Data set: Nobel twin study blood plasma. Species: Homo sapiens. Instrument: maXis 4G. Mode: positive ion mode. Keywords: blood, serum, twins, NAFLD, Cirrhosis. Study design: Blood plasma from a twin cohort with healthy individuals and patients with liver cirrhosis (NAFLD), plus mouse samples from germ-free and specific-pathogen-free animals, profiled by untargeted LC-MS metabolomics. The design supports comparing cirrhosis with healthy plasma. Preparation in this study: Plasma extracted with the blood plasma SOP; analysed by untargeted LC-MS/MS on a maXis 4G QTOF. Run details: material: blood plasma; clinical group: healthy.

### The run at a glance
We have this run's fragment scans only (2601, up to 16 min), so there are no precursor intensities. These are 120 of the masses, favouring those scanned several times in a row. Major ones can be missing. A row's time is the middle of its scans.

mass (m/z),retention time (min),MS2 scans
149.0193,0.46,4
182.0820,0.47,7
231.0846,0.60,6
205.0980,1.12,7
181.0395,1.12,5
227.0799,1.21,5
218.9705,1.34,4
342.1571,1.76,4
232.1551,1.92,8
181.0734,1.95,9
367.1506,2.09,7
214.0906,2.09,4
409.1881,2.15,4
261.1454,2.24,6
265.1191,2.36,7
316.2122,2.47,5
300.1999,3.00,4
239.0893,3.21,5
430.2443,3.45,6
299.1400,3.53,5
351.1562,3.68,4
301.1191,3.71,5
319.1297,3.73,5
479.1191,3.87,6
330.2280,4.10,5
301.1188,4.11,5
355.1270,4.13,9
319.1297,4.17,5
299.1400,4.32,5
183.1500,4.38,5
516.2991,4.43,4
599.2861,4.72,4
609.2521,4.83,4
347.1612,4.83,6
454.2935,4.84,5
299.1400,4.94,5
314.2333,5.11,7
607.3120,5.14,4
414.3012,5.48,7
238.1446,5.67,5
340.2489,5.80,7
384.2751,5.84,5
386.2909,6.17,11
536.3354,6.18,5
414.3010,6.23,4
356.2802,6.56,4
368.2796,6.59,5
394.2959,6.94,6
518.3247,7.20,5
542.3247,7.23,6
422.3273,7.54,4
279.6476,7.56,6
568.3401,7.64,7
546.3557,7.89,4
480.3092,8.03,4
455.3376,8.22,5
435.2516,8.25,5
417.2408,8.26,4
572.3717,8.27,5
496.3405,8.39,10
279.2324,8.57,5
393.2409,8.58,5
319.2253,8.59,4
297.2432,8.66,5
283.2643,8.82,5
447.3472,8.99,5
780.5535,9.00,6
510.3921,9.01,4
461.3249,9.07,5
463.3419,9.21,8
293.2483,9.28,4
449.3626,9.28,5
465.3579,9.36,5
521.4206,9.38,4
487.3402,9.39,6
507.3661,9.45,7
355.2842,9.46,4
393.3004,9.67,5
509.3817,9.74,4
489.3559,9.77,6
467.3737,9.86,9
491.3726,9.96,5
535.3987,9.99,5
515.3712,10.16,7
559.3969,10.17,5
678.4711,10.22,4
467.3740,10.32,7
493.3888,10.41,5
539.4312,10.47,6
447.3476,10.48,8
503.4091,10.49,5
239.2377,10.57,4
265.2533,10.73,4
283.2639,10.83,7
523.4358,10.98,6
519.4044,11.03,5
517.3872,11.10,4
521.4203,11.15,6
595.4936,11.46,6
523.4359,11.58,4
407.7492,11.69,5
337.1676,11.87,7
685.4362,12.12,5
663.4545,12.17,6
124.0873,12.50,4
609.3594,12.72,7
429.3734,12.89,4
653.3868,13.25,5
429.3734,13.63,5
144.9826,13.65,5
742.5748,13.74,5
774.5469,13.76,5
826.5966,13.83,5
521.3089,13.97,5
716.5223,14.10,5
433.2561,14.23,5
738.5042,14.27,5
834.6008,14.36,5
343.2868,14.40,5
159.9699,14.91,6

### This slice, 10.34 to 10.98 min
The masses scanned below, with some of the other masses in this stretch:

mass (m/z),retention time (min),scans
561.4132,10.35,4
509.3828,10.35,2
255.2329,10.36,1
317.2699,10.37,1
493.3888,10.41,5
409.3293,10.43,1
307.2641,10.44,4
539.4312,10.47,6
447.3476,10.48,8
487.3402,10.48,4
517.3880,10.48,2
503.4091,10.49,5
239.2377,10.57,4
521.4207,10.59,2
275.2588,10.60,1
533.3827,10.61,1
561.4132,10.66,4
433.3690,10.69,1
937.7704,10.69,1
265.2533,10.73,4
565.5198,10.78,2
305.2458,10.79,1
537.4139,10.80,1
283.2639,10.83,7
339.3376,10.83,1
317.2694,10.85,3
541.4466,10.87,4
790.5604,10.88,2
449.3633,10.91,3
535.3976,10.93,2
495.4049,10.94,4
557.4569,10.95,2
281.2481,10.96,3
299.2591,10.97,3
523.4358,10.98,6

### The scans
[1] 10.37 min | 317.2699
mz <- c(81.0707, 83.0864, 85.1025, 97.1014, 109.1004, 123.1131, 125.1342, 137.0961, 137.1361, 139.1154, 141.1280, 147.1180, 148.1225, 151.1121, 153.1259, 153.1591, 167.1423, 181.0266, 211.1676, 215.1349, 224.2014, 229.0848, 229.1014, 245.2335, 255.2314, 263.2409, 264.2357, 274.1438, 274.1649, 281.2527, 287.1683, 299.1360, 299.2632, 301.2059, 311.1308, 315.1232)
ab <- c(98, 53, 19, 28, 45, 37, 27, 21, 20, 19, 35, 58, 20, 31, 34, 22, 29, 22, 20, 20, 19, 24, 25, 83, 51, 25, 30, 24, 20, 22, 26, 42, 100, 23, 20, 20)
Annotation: Best ion formula, uncertain: C18H37O4+. Some main peaks are unassigned, so the spectrum may be mixed.

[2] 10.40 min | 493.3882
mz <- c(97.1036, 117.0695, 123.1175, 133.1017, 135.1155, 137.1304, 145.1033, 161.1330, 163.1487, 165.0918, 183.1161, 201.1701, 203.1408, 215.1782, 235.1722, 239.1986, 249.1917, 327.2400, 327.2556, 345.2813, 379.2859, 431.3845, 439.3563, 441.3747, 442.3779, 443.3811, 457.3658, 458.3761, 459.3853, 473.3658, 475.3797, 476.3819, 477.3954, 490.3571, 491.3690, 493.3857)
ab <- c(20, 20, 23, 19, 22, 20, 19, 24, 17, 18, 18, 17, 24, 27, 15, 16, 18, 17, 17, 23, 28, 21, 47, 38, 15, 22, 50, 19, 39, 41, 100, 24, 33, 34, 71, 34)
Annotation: Best ion formula, uncertain: C30H53O5+.

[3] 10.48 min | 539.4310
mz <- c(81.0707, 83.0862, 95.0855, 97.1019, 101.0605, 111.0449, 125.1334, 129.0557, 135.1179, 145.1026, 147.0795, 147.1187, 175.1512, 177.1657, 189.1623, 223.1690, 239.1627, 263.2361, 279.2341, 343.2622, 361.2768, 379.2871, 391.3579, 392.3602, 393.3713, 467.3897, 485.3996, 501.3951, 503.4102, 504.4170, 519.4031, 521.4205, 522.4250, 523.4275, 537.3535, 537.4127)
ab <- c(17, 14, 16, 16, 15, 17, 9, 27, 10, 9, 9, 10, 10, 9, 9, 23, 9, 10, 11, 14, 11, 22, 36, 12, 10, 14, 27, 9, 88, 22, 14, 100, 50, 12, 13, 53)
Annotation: The ion is C32H59O6+. This scan alone may not settle the call.
Peak formulas, by exact mass: 81.0707 C6H9+; 83.0862 C6H11+; 95.0855 C7H11+; 97.1019 C7H13+; 101.0605 C5H9O2+; 111.0449 C6H7O2+; 125.1334 C9H17+; 129.0557 C6H9O3+; 135.1179 C10H15+; 145.1026 C11H13+; 177.1657 C13H21+; 223.1690 C14H23O2+; 279.2341 C18H31O2+; 379.2871 C23H39O4+; 391.3579 C26H47O2+; 467.3897 C32H51O2+; 485.3996 C32H53O3+; 503.4102 C32H55O4+; 504.4170 C32H56O4+•; 521.4205 C32H57O5+

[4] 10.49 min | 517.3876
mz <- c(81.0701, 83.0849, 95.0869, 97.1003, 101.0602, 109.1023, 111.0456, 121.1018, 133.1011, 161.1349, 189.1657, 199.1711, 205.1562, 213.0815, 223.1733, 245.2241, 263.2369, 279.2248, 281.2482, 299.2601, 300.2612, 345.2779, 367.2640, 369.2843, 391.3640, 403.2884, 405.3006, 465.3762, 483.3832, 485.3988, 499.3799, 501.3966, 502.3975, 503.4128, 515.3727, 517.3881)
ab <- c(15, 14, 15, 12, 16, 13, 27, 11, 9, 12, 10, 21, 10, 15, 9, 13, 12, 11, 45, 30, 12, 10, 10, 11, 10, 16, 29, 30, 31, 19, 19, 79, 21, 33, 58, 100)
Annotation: Best ion formula, uncertain: C32H53O5+. This scan alone may not settle the call.

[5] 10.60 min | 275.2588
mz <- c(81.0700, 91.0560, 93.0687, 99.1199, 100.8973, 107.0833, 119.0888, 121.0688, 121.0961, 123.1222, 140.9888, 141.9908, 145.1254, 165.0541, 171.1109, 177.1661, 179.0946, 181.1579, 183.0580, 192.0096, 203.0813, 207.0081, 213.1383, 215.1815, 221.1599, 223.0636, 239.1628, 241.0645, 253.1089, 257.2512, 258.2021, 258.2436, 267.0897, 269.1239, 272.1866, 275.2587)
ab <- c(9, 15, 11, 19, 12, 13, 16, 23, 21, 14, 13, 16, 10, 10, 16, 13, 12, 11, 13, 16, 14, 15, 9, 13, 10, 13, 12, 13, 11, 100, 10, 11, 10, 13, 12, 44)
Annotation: Best ion formula, uncertain: C16H35O3+. Some main peaks are unassigned, so the spectrum may be mixed.

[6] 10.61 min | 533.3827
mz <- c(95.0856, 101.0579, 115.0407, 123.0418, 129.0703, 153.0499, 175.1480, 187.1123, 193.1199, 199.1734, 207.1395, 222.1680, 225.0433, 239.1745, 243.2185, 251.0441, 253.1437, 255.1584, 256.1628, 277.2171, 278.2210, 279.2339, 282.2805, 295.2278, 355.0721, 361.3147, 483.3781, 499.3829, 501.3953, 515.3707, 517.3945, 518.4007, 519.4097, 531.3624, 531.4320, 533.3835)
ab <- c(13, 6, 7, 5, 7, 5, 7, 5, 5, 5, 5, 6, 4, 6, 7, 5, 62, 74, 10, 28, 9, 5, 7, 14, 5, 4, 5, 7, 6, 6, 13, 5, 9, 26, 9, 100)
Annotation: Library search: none. No formula scored well. By mass alone: 129.0703 C10H9+, 95.0856 C7H11+.

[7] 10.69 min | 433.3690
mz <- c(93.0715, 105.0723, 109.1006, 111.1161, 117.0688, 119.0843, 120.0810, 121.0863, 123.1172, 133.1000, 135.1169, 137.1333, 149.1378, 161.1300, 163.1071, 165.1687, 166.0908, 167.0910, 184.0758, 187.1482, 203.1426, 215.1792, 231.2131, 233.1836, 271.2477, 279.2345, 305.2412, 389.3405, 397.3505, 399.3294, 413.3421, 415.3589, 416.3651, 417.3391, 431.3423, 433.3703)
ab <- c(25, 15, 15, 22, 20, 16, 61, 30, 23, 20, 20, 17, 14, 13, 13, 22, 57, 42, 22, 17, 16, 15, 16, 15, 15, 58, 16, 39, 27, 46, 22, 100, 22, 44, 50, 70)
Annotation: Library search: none. No formula scored well. Precursor loses H2O to 415.3589, 2 H2O to 397.3505. By mass alone: 137.1333 C10H17+, 135.1169 C10H15+, 123.1172 C9H15+, 120.0810 C8H10N+. Possible markers: 120.0810 (phenylalanine immonium).

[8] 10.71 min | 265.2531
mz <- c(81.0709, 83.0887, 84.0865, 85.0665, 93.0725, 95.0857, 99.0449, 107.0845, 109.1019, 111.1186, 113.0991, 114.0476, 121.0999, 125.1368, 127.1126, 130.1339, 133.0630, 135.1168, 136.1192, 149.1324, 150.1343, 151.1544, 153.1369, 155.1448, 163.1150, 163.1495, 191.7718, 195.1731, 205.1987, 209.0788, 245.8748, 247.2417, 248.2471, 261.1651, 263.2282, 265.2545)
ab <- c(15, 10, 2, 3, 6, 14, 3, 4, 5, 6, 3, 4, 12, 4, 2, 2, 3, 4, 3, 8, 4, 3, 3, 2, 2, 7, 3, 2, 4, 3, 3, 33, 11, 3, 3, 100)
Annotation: The ion is C18H33O+.
Peak formulas, by exact mass: 81.0709 C6H9+; 95.0857 C7H11+; 109.1019 C8H13+; 127.1126 C8H15O+; 135.1168 C10H15+; 149.1324 C11H17+; 163.1495 C12H19+; 247.2417 C18H31+; 265.2545 C18H33O+ (precursor)

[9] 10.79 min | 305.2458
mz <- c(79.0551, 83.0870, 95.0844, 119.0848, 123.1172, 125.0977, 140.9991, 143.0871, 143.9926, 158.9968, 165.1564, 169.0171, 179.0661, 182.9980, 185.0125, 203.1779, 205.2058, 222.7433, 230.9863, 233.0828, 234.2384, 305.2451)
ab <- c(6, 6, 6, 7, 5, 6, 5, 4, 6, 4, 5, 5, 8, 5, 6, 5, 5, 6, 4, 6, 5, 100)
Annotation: The ion is C18H34NaO2+. Another ion of the same compound would help confirm this.

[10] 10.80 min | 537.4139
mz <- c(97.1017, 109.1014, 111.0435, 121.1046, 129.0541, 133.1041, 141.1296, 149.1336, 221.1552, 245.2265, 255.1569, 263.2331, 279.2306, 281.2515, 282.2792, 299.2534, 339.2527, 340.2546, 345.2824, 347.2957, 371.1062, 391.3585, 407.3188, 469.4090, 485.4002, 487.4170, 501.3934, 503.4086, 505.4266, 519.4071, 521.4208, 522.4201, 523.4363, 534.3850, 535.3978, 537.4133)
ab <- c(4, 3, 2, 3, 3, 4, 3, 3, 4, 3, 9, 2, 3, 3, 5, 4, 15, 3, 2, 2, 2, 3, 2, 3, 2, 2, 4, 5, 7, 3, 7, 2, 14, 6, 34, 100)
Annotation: Best ion formula, uncertain: C30H58NaO6+. This scan alone may not settle the call.

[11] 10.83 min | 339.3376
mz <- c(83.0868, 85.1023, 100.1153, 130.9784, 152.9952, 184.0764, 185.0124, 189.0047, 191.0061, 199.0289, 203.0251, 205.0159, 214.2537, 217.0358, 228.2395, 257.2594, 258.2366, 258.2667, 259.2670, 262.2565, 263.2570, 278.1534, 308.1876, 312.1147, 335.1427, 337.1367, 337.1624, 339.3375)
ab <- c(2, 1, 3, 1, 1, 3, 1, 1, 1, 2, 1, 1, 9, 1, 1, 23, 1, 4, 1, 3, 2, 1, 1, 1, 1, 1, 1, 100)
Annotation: Best ion formula, uncertain: C21H43N2O+. This scan alone may not settle the call.
Chance of each structure for C21H42N2O [M+H]+: 1-cyclohexyl-3-tetradecylurea, CCCCCCCCCCCCCCNC(=O)NC1CCCCC1 0.27; other 0.73
Peak formulas, by exact mass: 83.0868 C6H11+; 85.1023 C6H13+; 214.2537 C14H32N+; 257.2594 C15H33N2O+; 339.3375 C21H43N2O+ (precursor)

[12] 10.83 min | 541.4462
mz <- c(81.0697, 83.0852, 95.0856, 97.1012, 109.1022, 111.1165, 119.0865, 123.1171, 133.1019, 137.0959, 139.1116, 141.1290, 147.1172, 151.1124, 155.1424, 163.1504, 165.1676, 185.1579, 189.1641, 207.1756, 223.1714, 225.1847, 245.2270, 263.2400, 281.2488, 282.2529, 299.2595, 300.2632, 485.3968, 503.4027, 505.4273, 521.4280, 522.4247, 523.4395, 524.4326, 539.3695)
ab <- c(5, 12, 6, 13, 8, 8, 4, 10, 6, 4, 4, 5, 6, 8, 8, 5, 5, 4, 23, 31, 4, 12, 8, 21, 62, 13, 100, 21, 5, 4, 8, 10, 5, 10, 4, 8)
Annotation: C32H61O6+; most likely C32H60O6 as [M+H]+. No structure assigned.
Peak formulas, by exact mass: 81.0697 C6H9+; 83.0852 C6H11+; 95.0856 C7H11+; 97.1012 C7H13+; 109.1022 C8H13+; 111.1165 C8H15+; 119.0865 C9H11+; 123.1171 C9H15+; 133.1019 C10H13+; 137.0959 C9H13O+; 139.1116 C9H15O+; 141.1290 C9H17O+; 147.1172 C11H15+; 151.1124 C10H15O+; 189.1641 C14H21+; 207.1756 C14H23O+; 223.1714 C14H23O2+; 225.1847 C14H25O2+; 245.2270 C18H29+; 281.2488 C18H33O2+; 299.2595 C18H35O3+; 505.4273 C32H57O4+; 523.4395 C32H59O5+

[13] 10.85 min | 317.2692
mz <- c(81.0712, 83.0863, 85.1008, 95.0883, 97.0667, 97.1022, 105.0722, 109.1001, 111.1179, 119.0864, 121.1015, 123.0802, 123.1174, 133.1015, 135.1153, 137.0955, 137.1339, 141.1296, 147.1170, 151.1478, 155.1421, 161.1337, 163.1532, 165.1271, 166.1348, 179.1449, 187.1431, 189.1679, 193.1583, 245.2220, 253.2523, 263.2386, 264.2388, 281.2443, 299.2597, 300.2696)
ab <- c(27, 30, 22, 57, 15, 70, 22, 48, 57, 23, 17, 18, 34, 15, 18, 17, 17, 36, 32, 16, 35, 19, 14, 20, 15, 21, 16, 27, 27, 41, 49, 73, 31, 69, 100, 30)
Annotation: The ion is C18H37O4+. Class: Fatty Acyls.
Peak formulas, by exact mass: 81.0712 C6H9+; 83.0863 C6H11+; 85.1008 C6H13+; 97.1022 C7H13+; 111.1179 C8H15+; 119.0864 C9H11+; 121.1015 C9H13+; 123.0802 C8H11O+; 123.1174 C9H15+; 133.1015 C10H13+; 137.1339 C10H17+; 147.1170 C11H15+; 151.1478 C11H19+; 161.1337 C12H17+; 165.1271 C11H17O+; 253.2523 C17H33O+; 263.2386 C18H31O+; 299.2597 C18H35O3+

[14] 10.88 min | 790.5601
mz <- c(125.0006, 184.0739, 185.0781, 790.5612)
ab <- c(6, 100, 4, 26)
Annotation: C42H81NO10P+; most likely C42H80NO10P as [M+H]+. No structure assigned. Class: Glycerophospholipids.
Peak formulas, by exact mass: 125.0006 C2H6O4P+; 184.0739 C5H15NO4P+; 790.5612 C42H81NO10P+ (precursor)

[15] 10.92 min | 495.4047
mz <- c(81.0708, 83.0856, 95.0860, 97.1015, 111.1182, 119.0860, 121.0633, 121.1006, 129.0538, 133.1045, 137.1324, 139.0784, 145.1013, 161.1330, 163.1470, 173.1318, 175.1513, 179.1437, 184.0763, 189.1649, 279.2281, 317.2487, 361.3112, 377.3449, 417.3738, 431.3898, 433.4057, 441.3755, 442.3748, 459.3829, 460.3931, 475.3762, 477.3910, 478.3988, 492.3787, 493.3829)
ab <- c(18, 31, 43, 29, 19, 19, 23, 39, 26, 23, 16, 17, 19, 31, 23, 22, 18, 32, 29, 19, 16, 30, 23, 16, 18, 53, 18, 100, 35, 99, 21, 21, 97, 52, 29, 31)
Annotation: Best ion formula, uncertain: C30H55O5+. This scan alone may not settle the call.
Peak formulas, by exact mass: 81.0708 C6H9+; 83.0856 C6H11+; 95.0860 C7H11+; 97.1015 C7H13+; 111.1182 C8H15+; 119.0860 C9H11+; 137.1324 C10H17+; 145.1013 C11H13+; 161.1330 C12H17+; 179.1437 C12H19O+; 189.1649 C14H21+; 361.3112 C24H41O2+; 377.3449 C25H45O2+; 417.3738 C28H49O2+; 431.3898 C29H51O2+; 433.4057 C29H53O2+; 441.3755 C30H49O2+; 459.3829 C30H51O3+; 460.3931 C30H52O3+•

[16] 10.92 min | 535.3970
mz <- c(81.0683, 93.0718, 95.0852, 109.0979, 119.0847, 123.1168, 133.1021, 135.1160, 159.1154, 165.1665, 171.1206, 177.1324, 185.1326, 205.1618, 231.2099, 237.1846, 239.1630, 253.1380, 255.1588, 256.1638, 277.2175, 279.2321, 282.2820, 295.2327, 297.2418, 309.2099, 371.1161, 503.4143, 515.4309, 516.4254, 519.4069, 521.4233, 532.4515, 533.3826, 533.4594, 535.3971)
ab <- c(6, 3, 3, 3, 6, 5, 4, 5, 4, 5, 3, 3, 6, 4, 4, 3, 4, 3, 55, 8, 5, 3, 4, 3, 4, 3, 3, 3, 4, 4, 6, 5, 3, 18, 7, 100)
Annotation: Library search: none. No formula scored well. By mass alone: 133.1021 C10H13+, 123.1168 C9H15+, 95.0852 C7H11+.

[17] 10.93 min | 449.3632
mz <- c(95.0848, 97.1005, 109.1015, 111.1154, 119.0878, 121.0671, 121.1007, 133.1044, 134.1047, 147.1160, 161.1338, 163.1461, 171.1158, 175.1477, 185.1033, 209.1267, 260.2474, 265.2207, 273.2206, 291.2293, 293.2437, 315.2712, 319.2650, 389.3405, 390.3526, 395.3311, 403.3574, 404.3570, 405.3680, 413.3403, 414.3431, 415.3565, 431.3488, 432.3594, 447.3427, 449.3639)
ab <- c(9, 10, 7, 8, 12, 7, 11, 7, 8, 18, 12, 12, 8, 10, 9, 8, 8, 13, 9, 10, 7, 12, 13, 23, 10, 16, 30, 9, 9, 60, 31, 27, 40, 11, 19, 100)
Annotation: The ion is C28H49O4+. This scan alone may not settle the call.

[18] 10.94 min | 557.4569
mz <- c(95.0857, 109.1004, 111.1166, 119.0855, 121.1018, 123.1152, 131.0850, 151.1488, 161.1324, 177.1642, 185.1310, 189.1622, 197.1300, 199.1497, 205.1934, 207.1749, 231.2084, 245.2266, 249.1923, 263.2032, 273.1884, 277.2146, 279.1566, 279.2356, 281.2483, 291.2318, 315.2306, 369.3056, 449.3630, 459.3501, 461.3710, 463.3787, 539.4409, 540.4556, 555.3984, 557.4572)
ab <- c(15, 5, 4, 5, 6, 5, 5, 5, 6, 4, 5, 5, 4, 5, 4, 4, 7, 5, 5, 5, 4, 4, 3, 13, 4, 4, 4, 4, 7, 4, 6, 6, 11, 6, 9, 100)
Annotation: Best ion formula, uncertain: C36H61O4+.

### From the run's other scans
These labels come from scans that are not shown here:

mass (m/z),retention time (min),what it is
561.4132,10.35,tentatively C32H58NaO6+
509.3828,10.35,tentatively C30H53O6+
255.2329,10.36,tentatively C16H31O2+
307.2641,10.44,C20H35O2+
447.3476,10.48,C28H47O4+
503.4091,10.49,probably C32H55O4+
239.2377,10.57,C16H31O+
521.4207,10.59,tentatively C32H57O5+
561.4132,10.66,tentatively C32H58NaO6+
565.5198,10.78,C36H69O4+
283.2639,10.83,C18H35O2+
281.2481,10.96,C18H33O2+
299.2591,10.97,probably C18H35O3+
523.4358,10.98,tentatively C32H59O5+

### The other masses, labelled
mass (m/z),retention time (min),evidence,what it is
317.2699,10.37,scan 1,tentatively C18H37O4+ (the spectrum may be mixed)
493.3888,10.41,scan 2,tentatively C30H53O5+
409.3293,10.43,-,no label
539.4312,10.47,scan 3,probably C32H59O6+
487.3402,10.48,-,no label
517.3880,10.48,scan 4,tentatively C32H53O5+
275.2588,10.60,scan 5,tentatively C16H35O3+ (the spectrum may be mixed)
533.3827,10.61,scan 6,no label
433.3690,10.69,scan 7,no label
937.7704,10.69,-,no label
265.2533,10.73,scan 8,C18H33O+
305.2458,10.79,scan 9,probably C18H34NaO2+
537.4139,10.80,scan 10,tentatively C30H58NaO6+
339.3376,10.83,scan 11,tentatively C21H43N2O+
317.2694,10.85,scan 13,C18H37O4+
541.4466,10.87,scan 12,probably C32H60O6 [M+H]+
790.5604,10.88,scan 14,probably C42H80NO10P [M+H]+
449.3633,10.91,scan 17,probably C28H49O4+
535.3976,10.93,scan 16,no label
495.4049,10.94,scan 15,tentatively C30H55O5+
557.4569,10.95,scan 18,tentatively C36H61O4+